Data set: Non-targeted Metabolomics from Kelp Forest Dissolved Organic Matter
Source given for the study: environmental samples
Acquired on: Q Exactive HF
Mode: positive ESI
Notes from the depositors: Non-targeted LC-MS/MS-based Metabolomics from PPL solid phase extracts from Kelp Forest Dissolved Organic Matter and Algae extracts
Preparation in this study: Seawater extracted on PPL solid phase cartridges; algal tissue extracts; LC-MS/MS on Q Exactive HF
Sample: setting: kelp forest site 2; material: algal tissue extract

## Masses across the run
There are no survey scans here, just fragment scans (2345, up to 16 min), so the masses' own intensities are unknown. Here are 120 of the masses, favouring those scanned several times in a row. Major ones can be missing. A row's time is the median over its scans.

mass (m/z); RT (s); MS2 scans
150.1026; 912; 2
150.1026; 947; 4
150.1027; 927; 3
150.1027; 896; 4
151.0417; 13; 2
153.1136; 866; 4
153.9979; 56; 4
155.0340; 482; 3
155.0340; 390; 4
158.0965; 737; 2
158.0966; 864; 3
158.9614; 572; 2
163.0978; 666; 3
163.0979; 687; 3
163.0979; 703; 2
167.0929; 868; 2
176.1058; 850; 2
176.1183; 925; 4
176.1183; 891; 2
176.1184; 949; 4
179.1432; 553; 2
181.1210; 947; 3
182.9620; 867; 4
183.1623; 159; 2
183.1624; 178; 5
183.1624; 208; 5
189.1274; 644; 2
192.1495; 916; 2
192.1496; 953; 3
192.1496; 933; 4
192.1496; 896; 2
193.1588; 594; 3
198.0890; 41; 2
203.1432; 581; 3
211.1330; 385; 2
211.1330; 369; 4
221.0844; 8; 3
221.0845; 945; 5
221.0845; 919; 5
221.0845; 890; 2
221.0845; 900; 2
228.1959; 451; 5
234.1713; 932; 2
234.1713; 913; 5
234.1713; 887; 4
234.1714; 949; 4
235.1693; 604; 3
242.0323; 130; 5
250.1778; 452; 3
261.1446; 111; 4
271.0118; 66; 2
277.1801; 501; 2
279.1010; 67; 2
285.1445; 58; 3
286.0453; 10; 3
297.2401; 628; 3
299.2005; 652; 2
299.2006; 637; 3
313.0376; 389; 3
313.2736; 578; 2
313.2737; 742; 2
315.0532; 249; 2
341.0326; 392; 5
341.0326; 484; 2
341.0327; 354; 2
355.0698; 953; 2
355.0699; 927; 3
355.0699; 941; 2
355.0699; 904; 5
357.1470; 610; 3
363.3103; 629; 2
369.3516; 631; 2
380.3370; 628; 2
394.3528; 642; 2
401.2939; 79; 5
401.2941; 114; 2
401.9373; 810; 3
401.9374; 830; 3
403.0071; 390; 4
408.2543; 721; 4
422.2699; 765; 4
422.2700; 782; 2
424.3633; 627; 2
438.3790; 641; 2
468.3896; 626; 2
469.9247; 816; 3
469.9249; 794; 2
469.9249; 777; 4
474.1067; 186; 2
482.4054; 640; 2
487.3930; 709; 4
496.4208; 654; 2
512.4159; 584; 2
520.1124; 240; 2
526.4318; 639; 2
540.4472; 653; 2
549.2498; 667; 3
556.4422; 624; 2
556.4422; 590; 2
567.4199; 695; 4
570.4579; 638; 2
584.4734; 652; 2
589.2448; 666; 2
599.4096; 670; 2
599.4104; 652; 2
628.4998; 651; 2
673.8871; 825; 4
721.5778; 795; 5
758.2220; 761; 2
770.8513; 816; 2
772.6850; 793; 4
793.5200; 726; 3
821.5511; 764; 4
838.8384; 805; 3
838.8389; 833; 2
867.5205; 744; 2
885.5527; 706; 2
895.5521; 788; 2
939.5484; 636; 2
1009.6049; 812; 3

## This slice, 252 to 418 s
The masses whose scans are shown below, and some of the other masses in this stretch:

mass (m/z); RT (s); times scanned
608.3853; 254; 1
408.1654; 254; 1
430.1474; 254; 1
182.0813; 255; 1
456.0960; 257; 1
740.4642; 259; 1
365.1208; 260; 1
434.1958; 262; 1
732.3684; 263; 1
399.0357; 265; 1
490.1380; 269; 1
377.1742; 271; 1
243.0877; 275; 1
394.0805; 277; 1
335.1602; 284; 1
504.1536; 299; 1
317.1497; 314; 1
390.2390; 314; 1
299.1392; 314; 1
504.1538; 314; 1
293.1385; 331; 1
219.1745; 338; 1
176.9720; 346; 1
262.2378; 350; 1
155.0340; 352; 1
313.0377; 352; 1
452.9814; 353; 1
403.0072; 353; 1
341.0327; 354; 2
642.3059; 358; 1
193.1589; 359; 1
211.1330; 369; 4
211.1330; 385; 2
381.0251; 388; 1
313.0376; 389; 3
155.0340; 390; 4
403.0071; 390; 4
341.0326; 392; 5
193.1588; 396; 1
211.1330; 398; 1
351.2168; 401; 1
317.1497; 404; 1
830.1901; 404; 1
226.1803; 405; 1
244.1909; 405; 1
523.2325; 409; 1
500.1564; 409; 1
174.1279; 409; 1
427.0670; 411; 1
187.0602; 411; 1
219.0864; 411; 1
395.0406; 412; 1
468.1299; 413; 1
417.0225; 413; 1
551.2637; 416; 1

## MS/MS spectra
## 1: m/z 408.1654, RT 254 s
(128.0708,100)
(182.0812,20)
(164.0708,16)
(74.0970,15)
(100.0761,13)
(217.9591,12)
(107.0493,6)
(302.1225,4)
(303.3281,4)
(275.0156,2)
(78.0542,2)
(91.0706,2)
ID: Tentative composition C20H26NO8+. This ion alone may not settle the call. Estimated probability 0.52.
Peak assignments:
182.0812: C9H12NO3+
164.0708: C9H10NO2+
128.0708: C6H10NO2+
107.0493: C7H7O+
100.0761: C5H10NO+
74.0970: C4H12N+

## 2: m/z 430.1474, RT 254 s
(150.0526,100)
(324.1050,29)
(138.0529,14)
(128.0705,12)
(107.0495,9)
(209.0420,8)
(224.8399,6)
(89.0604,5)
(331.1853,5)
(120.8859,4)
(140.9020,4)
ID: By mass alone: 107.0495 C7H7O+, 89.0604 C4H9O2+.

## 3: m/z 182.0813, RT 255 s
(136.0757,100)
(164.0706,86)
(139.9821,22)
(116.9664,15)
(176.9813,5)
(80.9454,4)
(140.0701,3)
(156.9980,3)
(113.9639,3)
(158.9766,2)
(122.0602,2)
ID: C9H12NO3+; most likely C9H11NO3 as [M+H]+. No structure assigned. Estimated probability 0.85.
Structure candidates for C9H11NO3 [M+H]+, most likely first:
Tyrosine, NC(Cc1ccc(O)cc1)C(=O)O 0.13
none of these 0.87
Peak assignments:
164.0706: C9H10NO2+ (loss of H2O)
136.0757: C8H10NO+ (loss of CH2O2)

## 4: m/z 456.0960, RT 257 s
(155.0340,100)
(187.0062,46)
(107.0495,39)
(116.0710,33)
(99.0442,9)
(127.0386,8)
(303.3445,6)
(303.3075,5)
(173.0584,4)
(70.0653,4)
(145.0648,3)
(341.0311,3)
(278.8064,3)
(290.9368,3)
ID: Candidate ion formulas, none certain: C19H22NO10S+ 0.90; C22H19ClN3O6+ 0.09. Under C19H22NO10S+: fragments: 187.0062 C7H7O4S+, 155.0340 C7H7O4+, 127.0386 C6H7O3+, 107.0495 C7H7O+, 99.0442 C5H7O2+.

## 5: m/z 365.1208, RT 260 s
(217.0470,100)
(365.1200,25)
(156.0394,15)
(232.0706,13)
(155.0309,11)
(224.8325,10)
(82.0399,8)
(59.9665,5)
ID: Tentative composition C16H22NaO8+. This ion alone may not settle the call. Estimated probability 0.73.
Peak assignments:
365.1200: C16H22NaO8+ (precursor)
232.0706: C11H13NaO4+•
217.0470: C10H10NaO4+

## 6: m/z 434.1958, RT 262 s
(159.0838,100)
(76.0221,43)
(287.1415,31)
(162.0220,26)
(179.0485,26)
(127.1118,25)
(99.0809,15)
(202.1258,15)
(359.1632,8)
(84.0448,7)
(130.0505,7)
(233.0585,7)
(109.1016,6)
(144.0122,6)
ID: C18H32N3O7S+; most likely C18H31N3O7S as [M+H]+. No structure assigned. Estimated probability 0.99.
Structure candidates for C18H31N3O7S [M+H]+, most likely first:
CCCCCC(=O)CCSCC(NC(=O)CCC(N)C(=O)O)C(=O)NCC(=O)O (in silico) 0.21
none of these 0.79
Peak assignments:
202.1258: C10H20NOS+
179.0485: C5H11N2O3S+
162.0220: C5H8NO3S+
159.0838: C8H15OS+
144.0122: C5H6NO2S+
130.0505: C5H8NO3+
127.1118: C8H15O+
109.1016: C8H13+
99.0809: C6H11O+
84.0448: C4H6NO+
76.0221: C2H6NS+

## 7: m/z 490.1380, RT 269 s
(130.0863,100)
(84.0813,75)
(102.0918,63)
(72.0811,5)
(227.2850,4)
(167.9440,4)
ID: Candidate ion formulas, none certain: C20H28NO11S+ 0.87. By mass alone: 130.0863 C6H12NO2+, 102.0918 C5H12NO+, 84.0813 C5H10N+, 72.0811 C4H10N+.

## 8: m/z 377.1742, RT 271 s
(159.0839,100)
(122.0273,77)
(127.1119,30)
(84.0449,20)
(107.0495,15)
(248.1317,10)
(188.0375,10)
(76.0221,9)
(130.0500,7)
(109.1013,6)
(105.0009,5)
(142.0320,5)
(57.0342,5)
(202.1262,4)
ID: C16H29N2O6S+; most likely C16H28N2O6S as [M+H]+. No structure assigned. Estimated probability 1.00. Class: Carboxylic acids and derivatives.
Structure candidates for C16H28N2O6S [M+H]+, most likely first:
CCCCCC(=O)CCSCC(NC(=O)CCC(N)C(=O)O)C(=O)O (in silico) 0.22
none of these 0.78
Peak assignments:
248.1317: C11H22NO3S+
159.0839: C8H15OS+
142.0320: C6H8NOS+
130.0500: C5H8NO3+
127.1119: C8H15O+
122.0273: C3H8NO2S+
109.1013: C8H13+
107.0495: C7H7O+
105.0009: C3H5O2S+
84.0449: C4H6NO+
76.0221: C2H6NS+
57.0342: C3H5O+

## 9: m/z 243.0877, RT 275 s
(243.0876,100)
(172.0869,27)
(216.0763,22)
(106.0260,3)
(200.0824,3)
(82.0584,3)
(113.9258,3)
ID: lumichrome, Cc1cc2nc3[nH]c(=O)[nH]c(=O)c3nc2cc1C; C12H10N4O2, [M+H]+. No standard was run. Estimated probability 0.92.
Structure candidates for C12H10N4O2 [M+H]+, most likely first:
lumichrome, Cc1cc2nc3[nH]c(=O)[nH]c(=O)c3nc2cc1C 0.92
none of these 0.08
Peak assignments:
243.0876: C12H11N4O2+ (precursor)
200.0824: C11H10N3O+ (loss of HNCO)
172.0869: C10H10N3+ (loss of C2HNO2)

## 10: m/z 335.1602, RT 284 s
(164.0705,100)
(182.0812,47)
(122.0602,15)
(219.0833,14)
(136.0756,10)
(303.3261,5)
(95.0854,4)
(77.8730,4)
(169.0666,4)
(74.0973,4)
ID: Composition C17H23N2O5+; not identified further. Estimated probability 0.97.
Structure candidates for C17H22N2O5 [M+H]+, most likely first:
CC(=O)c1c(C)[nH]c(C(=O)N2CC3COCCC3(C(=O)O)C2)c1C 0.28
none of these 0.72
Peak assignments:
182.0812: C9H12NO3+
164.0705: C9H10NO2+
136.0756: C8H10NO+
122.0602: C7H8NO+

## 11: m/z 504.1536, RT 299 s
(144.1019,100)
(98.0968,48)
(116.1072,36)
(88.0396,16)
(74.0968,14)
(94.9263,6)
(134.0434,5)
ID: Candidate ion formulas, none certain: C21H30NO11S+ 0.55. By mass alone: 144.1019 C7H14NO2+, 116.1072 C6H14NO+, 98.0968 C6H12N+, 88.0396 C3H6NO2+, 74.0968 C4H12N+.

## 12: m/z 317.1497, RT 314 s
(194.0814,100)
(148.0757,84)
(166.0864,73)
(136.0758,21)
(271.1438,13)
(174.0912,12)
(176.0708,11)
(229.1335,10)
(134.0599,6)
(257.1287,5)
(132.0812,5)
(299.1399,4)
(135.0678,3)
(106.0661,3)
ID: C17H21N2O4+; most likely C17H20N2O4 as [M+H]+. No structure assigned. Estimated probability 0.86.
Structure candidates for C17H20N2O4 [M+H]+, most likely first:
Cc1c(C=O)[nH]c(Cc2[nH]c(C=O)c(C)c2CCC(=O)O)c1C (in silico) 0.13
Cc1c(C=O)[nH]c(Cc2[nH]c(C=O)c(CCC(=O)O)c2C)c1C (in silico) 0.03
none of these 0.84
Peak assignments:
257.1287: C15H17N2O2+ (loss of C2H4O2)
229.1335: C14H17N2O+ (loss of C3H4O3)
194.0814: C10H12NO3+
176.0708: C10H10NO2+
174.0912: C11H12NO+
166.0864: C9H12NO2+
148.0757: C9H10NO+
136.0758: C8H10NO+
134.0599: C8H8NO+
132.0812: C9H10N+

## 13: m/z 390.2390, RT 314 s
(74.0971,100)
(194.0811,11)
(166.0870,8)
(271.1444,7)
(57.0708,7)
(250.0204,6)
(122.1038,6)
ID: Tentative composition C21H32N3O4+. Estimated probability 0.80.
Peak assignments:
271.1444: C16H19N2O2+
194.0811: C10H12NO3+
166.0870: C9H12NO2+
74.0971: C4H12N+
57.0708: C4H9+

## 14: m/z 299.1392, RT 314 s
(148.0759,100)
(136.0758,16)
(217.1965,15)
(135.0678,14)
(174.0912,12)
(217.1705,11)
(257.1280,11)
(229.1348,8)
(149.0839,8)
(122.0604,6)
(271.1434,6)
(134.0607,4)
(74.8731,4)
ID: Elutes with scan 12, and together they fit one molecule, C17H20N2O4, as [M+H]+ there and [M+H-H2O]+ here. That would make the ion C17H19N2O3+.
Peak assignments:
229.1348: C14H17N2O+ (loss of C3H2O2)
174.0912: C11H12NO+
148.0759: C9H10NO+
136.0758: C8H10NO+
135.0678: C8H9NO+•
134.0607: C8H8NO+
122.0604: C7H8NO+

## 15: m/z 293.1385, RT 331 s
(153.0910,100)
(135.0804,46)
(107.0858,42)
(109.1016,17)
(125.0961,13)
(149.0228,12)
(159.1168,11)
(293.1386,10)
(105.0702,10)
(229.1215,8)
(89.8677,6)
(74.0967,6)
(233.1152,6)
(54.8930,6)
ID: C16H21O5+; most likely C16H20O5 as [M+H]+. No structure assigned. Estimated probability 0.91.
Peak assignments:
293.1386: C16H21O5+ (precursor)
159.1168: C12H15+
153.0910: C9H13O2+
149.0228: C8H5O3+
135.0804: C9H11O+
125.0961: C8H13O+
109.1016: C8H13+
107.0858: C8H11+
105.0702: C8H9+

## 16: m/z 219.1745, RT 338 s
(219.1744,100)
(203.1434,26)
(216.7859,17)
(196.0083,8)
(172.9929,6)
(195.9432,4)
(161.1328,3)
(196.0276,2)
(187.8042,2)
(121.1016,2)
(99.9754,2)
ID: Tentative composition C15H23O+.

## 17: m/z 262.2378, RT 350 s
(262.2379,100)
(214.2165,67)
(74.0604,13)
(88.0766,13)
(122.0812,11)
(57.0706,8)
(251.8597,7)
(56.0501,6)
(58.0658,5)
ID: [M+H]+ of C14H31NO3; a weak lead is N,N-bis(2-hydroxyethyl)decan-1-amine oxide, CCCCCCCCCC[N+]([O-])(CCO)CCO or something close to it. Estimated probability 0.65.
Peak assignments:
262.2379: C14H32NO3+ (precursor)
214.2165: C13H28NO+ (loss of CH4O2)
122.0812: C4H12NO3+
88.0766: C4H10NO+
74.0604: C3H8NO+
58.0658: C3H8N+
57.0706: C4H9+
56.0501: C3H6N+

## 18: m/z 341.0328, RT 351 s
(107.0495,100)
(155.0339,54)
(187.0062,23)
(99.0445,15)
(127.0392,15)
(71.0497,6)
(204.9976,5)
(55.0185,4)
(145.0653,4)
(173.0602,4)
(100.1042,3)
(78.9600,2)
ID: Tentative composition C14H13O8S+. Estimated probability 0.65.
Structure candidates for C14H12O8S [M+H]+, most likely first:
O=C(O)c1cc(CCc2ccc(OS(=O)(=O)O)cc2)cc(=O)o1 (in silico) 0.07
O=C(Cc1ccc(OS(=O)(=O)O)cc1)c1c(O)cc(O)cc1O (in silico) 0.04
none of these 0.89
Peak assignments:
204.9976: C6H5O8+
187.0062: C7H7O4S+
155.0339: C7H7O4+
127.0392: C6H7O3+
107.0495: C7H7O+
99.0445: C5H7O2+
71.0497: C4H7O+
55.0185: C3H3O+

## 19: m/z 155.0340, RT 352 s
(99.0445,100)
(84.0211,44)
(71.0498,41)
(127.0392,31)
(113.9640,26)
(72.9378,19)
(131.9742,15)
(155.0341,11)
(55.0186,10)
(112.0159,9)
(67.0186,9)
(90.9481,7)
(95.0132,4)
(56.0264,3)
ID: C7H7O4+; most likely C7H6O4 as [M+H]+. No structure assigned. Estimated probability 0.86.
Structure candidates for C7H6O4 [M+H]+, most likely first:
2-(3-methoxy-5-oxofuran-2-ylidene)acetaldehyde, COC1=CC(=O)OC1=CC=O 0.07
COc1cc(C=O)oc1C=O (in silico) 0.07
5-methoxy-4-oxopyran-2-carbaldehyde, COc1coc(C=O)cc1=O 0.06
none of these 0.80
Peak assignments:
155.0341: C7H7O4+ (precursor)
127.0392: C6H7O3+ (loss of CO)
99.0445: C5H7O2+ (loss of C2O2)
71.0498: C4H7O+ (loss of C3O3)
67.0186: C4H3O+ (loss of C3H4O3)
55.0186: C3H3O+

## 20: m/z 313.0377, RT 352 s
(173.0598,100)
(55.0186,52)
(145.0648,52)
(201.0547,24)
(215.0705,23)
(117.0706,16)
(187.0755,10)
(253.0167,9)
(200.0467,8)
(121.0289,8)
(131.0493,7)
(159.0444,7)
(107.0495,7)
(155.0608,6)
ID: Tentative composition C13H13O7S+. Estimated probability 0.82.
Peak assignments:
253.0167: C11H9O5S+ (loss of C2H4O2)
215.0705: C13H11O3+ (loss of H2O4S)
201.0547: C12H9O3+
187.0755: C12H11O2+
173.0598: C11H9O2+
159.0444: C10H7O2+
145.0648: C10H9O+
131.0493: C9H7O+
121.0289: C7H5O2+
117.0706: C9H9+
107.0495: C7H7O+
55.0186: C3H3O+

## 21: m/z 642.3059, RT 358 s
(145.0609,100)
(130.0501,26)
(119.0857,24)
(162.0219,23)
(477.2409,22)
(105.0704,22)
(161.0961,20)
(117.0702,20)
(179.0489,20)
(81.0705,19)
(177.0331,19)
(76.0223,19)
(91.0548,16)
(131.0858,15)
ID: Candidate ion formulas, none certain: C30H48N3O10S+ 0.17. By mass alone: 161.0961 C11H13O+, 145.0609 C5H9N2O3+, 131.0858 C10H11+, 130.0501 C5H8NO3+, 119.0857 C9H11+, 117.0702 C9H9+, 105.0704 C8H9+, 91.0548 C7H7+, 81.0705 C6H9+.

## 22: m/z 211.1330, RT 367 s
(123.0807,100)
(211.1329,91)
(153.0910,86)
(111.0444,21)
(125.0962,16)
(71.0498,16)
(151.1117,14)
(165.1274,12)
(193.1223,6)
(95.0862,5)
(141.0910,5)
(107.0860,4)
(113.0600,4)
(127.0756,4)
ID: Composition C12H19O3+; not identified further. Estimated probability 1.00.
Peak assignments:
211.1329: C12H19O3+ (precursor)
193.1223: C12H17O2+ (loss of H2O)
165.1274: C11H17O+ (loss of CH2O2)
153.0910: C9H13O2+ (loss of C3H6O)
151.1117: C10H15O+ (loss of C2H4O2)
141.0910: C8H13O2+ (loss of C4H6O)
125.0962: C8H13O+ (loss of C4H6O2)
123.0807: C8H11O+ (loss of C4H8O2)
111.0444: C6H7O2+
107.0860: C8H11+
95.0862: C7H11+
71.0498: C4H7O+

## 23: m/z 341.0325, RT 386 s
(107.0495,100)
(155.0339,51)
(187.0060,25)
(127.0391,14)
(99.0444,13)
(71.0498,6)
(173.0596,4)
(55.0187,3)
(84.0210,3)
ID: Tentative composition C14H13O8S+. Estimated probability 0.65.
Structure candidates for C14H12O8S [M+H]+, most likely first:
O=C(O)c1cc(CCc2ccc(OS(=O)(=O)O)cc2)cc(=O)o1 (in silico) 0.07
O=C(Cc1ccc(OS(=O)(=O)O)cc1)c1c(O)cc(O)cc1O (in silico) 0.04
none of these 0.89
Peak assignments:
187.0060: C7H7O4S+
155.0339: C7H7O4+
127.0391: C6H7O3+
107.0495: C7H7O+
99.0444: C5H7O2+
71.0498: C4H7O+

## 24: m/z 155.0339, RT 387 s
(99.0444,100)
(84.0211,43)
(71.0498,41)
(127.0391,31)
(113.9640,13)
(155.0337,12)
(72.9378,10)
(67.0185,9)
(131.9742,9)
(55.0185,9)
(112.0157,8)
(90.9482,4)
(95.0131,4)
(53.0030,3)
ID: Composition C7H7O4+; not identified further. Estimated probability 1.00.
Peak assignments:
155.0337: C7H7O4+ (precursor)
127.0391: C6H7O3+ (loss of CO)
99.0444: C5H7O2+ (loss of C2O2)
71.0498: C4H7O+ (loss of C3O3)
67.0185: C4H3O+ (loss of C3H4O3)
55.0185: C3H3O+

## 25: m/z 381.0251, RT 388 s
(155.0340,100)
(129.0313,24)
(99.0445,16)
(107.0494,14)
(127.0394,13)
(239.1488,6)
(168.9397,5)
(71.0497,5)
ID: Tentative composition C14H14NaO9S+. This ion alone may not settle the call. Estimated probability 0.78.
Peak assignments:
155.0340: C7H7O4+
129.0313: C7H6NaO+
127.0394: C6H7O3+
107.0494: C7H7O+
99.0445: C5H7O2+
71.0497: C4H7O+

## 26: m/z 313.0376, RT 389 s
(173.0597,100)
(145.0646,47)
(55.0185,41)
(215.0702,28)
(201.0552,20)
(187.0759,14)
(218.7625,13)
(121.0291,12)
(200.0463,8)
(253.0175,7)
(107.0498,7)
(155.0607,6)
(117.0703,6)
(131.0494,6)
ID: Tentative composition C13H13O7S+. Estimated probability 0.82.
Peak assignments:
253.0175: C11H9O5S+ (loss of C2H4O2)
215.0702: C13H11O3+ (loss of H2O4S)
201.0552: C12H9O3+
187.0759: C12H11O2+
173.0597: C11H9O2+
145.0646: C10H9O+
131.0494: C9H7O+
121.0291: C7H5O2+
117.0703: C9H9+
107.0498: C7H7O+
55.0185: C3H3O+

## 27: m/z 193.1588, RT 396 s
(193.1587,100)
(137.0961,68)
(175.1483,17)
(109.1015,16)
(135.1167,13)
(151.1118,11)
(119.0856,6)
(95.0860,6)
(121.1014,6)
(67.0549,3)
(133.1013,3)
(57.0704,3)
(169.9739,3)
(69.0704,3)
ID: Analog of Cashmeran (CC1C(C)(C)C2=C(C(=O)CCC2)C1(C)C); mass difference -14.0157, -CH2. Formula C13H20O, [M+H]+. Reads as one CH2 fewer (demethylated form or lower homolog). The link is tentative.
Peak assignments:
193.1587: C13H21O+ (precursor)
175.1483: C13H19+ (loss of H2O)
151.1118: C10H15O+ (loss of C3H6)
137.0961: C9H13O+ (loss of C4H8)
135.1167: C10H15+ (loss of C3H6O)
133.1013: C10H13+ (loss of C3H8O)
121.1014: C9H13+ (loss of C4H8O)
119.0856: C9H11+ (loss of C4H10O)
109.1015: C8H13+ (loss of C5H8O)
95.0860: C7H11+ (loss of C6H10O)
69.0704: C5H9+
67.0549: C5H7+

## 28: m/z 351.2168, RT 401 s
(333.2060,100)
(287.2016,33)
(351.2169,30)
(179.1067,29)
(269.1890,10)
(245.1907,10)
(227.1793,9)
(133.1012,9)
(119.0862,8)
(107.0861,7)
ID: C20H31O5+; most likely C20H30O5 as [M+H]+. No structure assigned. Estimated probability 0.96.
Peak assignments:
351.2169: C20H31O5+ (precursor)
333.2060: C20H29O4+ (loss of H2O)
287.2016: C19H27O2+ (loss of CH2O2 + H2O)
245.1907: C17H25O+
227.1793: C17H23+
179.1067: C11H15O2+
133.1012: C10H13+
119.0862: C9H11+
107.0861: C8H11+

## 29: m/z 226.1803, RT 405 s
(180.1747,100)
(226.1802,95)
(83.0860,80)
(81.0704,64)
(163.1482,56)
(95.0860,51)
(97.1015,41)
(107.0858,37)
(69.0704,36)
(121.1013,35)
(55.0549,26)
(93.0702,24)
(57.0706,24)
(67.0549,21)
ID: Composition C13H24NO2+; not identified further. Estimated probability 1.00.
Structure candidates, most likely first:
13-amino-13-oxotridecanoic acid, NC(=O)CCCCCCCCCCCC(=O)O as [M+H-H2O]+ (in silico) 0.09
azacyclotetradecane-2,14-dione, O=C1CCCCCCCCCCCC(=O)N1 as [M+H]+ 0.03
12-(methylamino)-12-oxododecanoic acid, CNC(=O)CCCCCCCCCCC(=O)O as [M+H-H2O]+ 0.03
none of these 0.85
Peak assignments:
226.1802: C13H24NO2+ (precursor)
180.1747: C12H22N+ (loss of CH2O2)
163.1482: C12H19+ (loss of CH5NO2)
121.1013: C9H13+
107.0858: C8H11+
97.1015: C7H13+
95.0860: C7H11+
93.0702: C7H9+
83.0860: C6H11+
81.0704: C6H9+
69.0704: C5H9+
67.0549: C5H7+
57.0706: C4H9+
55.0549: C4H7+

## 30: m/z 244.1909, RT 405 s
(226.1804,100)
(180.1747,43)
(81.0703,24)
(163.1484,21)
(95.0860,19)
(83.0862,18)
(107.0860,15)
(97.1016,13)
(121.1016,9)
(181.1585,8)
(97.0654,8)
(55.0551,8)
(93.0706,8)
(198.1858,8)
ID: C13H26NO3+; most likely C13H25NO3 as [M+H]+. No structure assigned. Estimated probability 0.97. Class: Fatty Acyls.
Structure candidates for C13H25NO3 [M+H]+, most likely first:
13-amino-13-oxotridecanoic acid, NC(=O)CCCCCCCCCCCC(=O)O (in silico) 0.21
none of these 0.79
Peak assignments:
226.1804: C13H24NO2+ (loss of H2O)
198.1858: C12H24NO+ (loss of CH2O2)
181.1585: C12H21O+ (loss of CH5NO2)
180.1747: C12H22N+ (loss of CH2O2 + H2O)
163.1484: C12H19+
121.1016: C9H13+
107.0860: C8H11+
97.1016: C7H13+
97.0654: C6H9O+
95.0860: C7H11+
93.0706: C7H9+
83.0862: C6H11+
81.0703: C6H9+
55.0551: C4H7+

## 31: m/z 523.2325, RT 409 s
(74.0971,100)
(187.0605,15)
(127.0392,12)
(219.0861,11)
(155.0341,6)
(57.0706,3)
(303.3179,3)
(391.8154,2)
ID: By mass alone: 155.0341 C7H7O4+, 127.0392 C6H7O3+, 74.0971 C4H12N+.

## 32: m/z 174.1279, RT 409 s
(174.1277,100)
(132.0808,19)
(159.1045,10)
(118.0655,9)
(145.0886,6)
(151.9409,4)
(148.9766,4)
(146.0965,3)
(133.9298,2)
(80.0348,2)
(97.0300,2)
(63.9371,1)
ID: [M+H]+ of C12H15N; probably 2,2,4-Trimethyl-1,2-dihydroquinoline, CC1=CC(C)(C)Nc2ccccc21 or a near isomer. Estimated probability 0.82.
Structure candidates for C12H15N [M+H]+, most likely first:
2,2,4-Trimethyl-1,2-dihydroquinoline, CC1=CC(C)(C)Nc2ccccc21 0.43
none of these 0.57
Peak assignments:
174.1277: C12H16N+ (precursor)
159.1045: C11H13N+•
146.0965: C10H12N+ (loss of C2H4)
145.0886: C10H11N+•
132.0808: C9H10N+ (loss of C3H6)
118.0655: C8H8N+ (loss of C4H8)

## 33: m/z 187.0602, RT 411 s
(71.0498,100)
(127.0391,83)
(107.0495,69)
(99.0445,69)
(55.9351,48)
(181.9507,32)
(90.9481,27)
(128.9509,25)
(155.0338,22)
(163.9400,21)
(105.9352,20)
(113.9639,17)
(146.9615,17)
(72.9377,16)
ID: C8H11O5+; most likely C8H10O5 as [M+H]+. No structure assigned. Estimated probability 0.83.
Structure candidates for C8H10O5 [M+H]+, most likely first:
COC1=CC(=O)C(OC)(OC)C1=O (in silico) 0.07
methyl 4-methoxy-2-methyl-5-oxo-2H-furan-3-carboxylate, COC(=O)C1=C(OC)C(=O)OC1C 0.03
none of these 0.90
Peak assignments:
155.0338: C7H7O4+ (loss of CH4O)
127.0391: C6H7O3+ (loss of C2H4O2)
107.0495: C7H7O+ (loss of CH4O4)
99.0445: C5H7O2+ (loss of C3H4O3)
71.0498: C4H7O+

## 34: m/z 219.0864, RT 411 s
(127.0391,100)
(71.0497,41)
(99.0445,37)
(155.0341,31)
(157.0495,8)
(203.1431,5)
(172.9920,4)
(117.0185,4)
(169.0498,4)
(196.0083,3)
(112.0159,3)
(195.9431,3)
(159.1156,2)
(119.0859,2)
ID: C9H15O6+; most likely C9H14O6 as [M+H]+. No structure assigned. Estimated probability 0.89.
Peak assignments:
157.0495: C7H9O4+ (loss of C2H6O2)
155.0341: C7H7O4+
127.0391: C6H7O3+ (loss of C3H8O3)
99.0445: C5H7O2+
71.0497: C4H7O+

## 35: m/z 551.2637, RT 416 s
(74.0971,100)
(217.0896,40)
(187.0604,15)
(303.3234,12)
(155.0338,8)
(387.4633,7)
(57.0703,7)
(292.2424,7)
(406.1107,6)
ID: By mass alone: 74.0971 C4H12N+, 57.0703 C4H9+.

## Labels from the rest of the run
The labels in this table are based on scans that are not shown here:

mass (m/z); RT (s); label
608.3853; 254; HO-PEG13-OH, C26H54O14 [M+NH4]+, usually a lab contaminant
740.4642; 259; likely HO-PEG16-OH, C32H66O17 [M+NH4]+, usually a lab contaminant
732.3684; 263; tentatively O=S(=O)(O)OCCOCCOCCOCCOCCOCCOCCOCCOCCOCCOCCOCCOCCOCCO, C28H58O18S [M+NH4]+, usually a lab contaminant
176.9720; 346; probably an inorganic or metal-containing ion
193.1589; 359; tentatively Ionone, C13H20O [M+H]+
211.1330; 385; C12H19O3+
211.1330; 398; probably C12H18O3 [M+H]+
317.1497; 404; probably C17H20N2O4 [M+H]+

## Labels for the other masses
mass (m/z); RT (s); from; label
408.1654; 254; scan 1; tentatively C20H26NO8+
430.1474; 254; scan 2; no label
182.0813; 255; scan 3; probably C9H11NO3 [M+H]+
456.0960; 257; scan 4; no label
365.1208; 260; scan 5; tentatively C16H22NaO8+
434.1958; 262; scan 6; probably C18H31N3O7S [M+H]+
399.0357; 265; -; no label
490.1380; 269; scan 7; no label
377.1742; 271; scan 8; probably C16H28N2O6S [M+H]+
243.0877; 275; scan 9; lumichrome, C12H10N4O2 [M+H]+
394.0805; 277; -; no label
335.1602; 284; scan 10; C17H23N2O5+
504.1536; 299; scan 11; no label
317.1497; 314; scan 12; probably C17H20N2O4 [M+H]+
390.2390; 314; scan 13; tentatively C21H32N3O4+
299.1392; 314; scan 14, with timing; probably [M+H-H2O]+ of the molecule that gives 317.1497 (C17H20N2O4)
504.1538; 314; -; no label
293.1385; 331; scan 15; probably C16H20O5 [M+H]+
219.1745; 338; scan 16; tentatively C15H23O+
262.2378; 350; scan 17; tentatively N,N-bis(2-hydroxyethyl)decan-1-amine oxide or an isomer, C14H31NO3 [M+H]+, usually a lab contaminant
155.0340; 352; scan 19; probably C7H6O4 [M+H]+
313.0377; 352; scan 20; tentatively C13H13O7S+
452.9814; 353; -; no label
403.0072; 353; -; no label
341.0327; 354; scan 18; tentatively C14H13O8S+
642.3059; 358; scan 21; no label
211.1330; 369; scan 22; C12H19O3+
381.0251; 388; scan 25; tentatively C14H14NaO9S+
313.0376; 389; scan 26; tentatively C13H13O7S+
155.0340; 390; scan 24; C7H7O4+
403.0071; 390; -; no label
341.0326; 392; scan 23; tentatively C14H13O8S+
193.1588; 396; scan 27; probably C13H20O [M+H]+
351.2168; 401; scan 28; probably C20H30O5 [M+H]+
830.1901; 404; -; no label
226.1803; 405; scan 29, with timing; probably [M+H-H2O]+ of the molecule that gives 244.1909 (C13H25NO3)
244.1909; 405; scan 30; probably C13H25NO3 [M+H]+
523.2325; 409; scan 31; no label
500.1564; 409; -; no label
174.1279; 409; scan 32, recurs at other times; likely 2,2,4-Trimethyl-1,2-dihydroquinoline or an isomer, C12H15N [M+H]+, usually a lab contaminant (perhaps background, or a peak's tail)
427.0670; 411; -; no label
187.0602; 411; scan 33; probably C8H10O5 [M+H]+
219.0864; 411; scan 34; probably C9H14O6 [M+H]+
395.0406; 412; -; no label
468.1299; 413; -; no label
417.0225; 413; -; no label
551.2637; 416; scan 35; no label

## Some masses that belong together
- At 314 s, 2 masses probably come from one molecule, C17H20N2O4: 317.1497 [M+H]+ and 299.1392 [M+H-H2O]+.
- At 405 s, 2 masses probably come from one molecule, C13H25NO3: 244.1909 [M+H]+ and 226.1803 [M+H-H2O]+.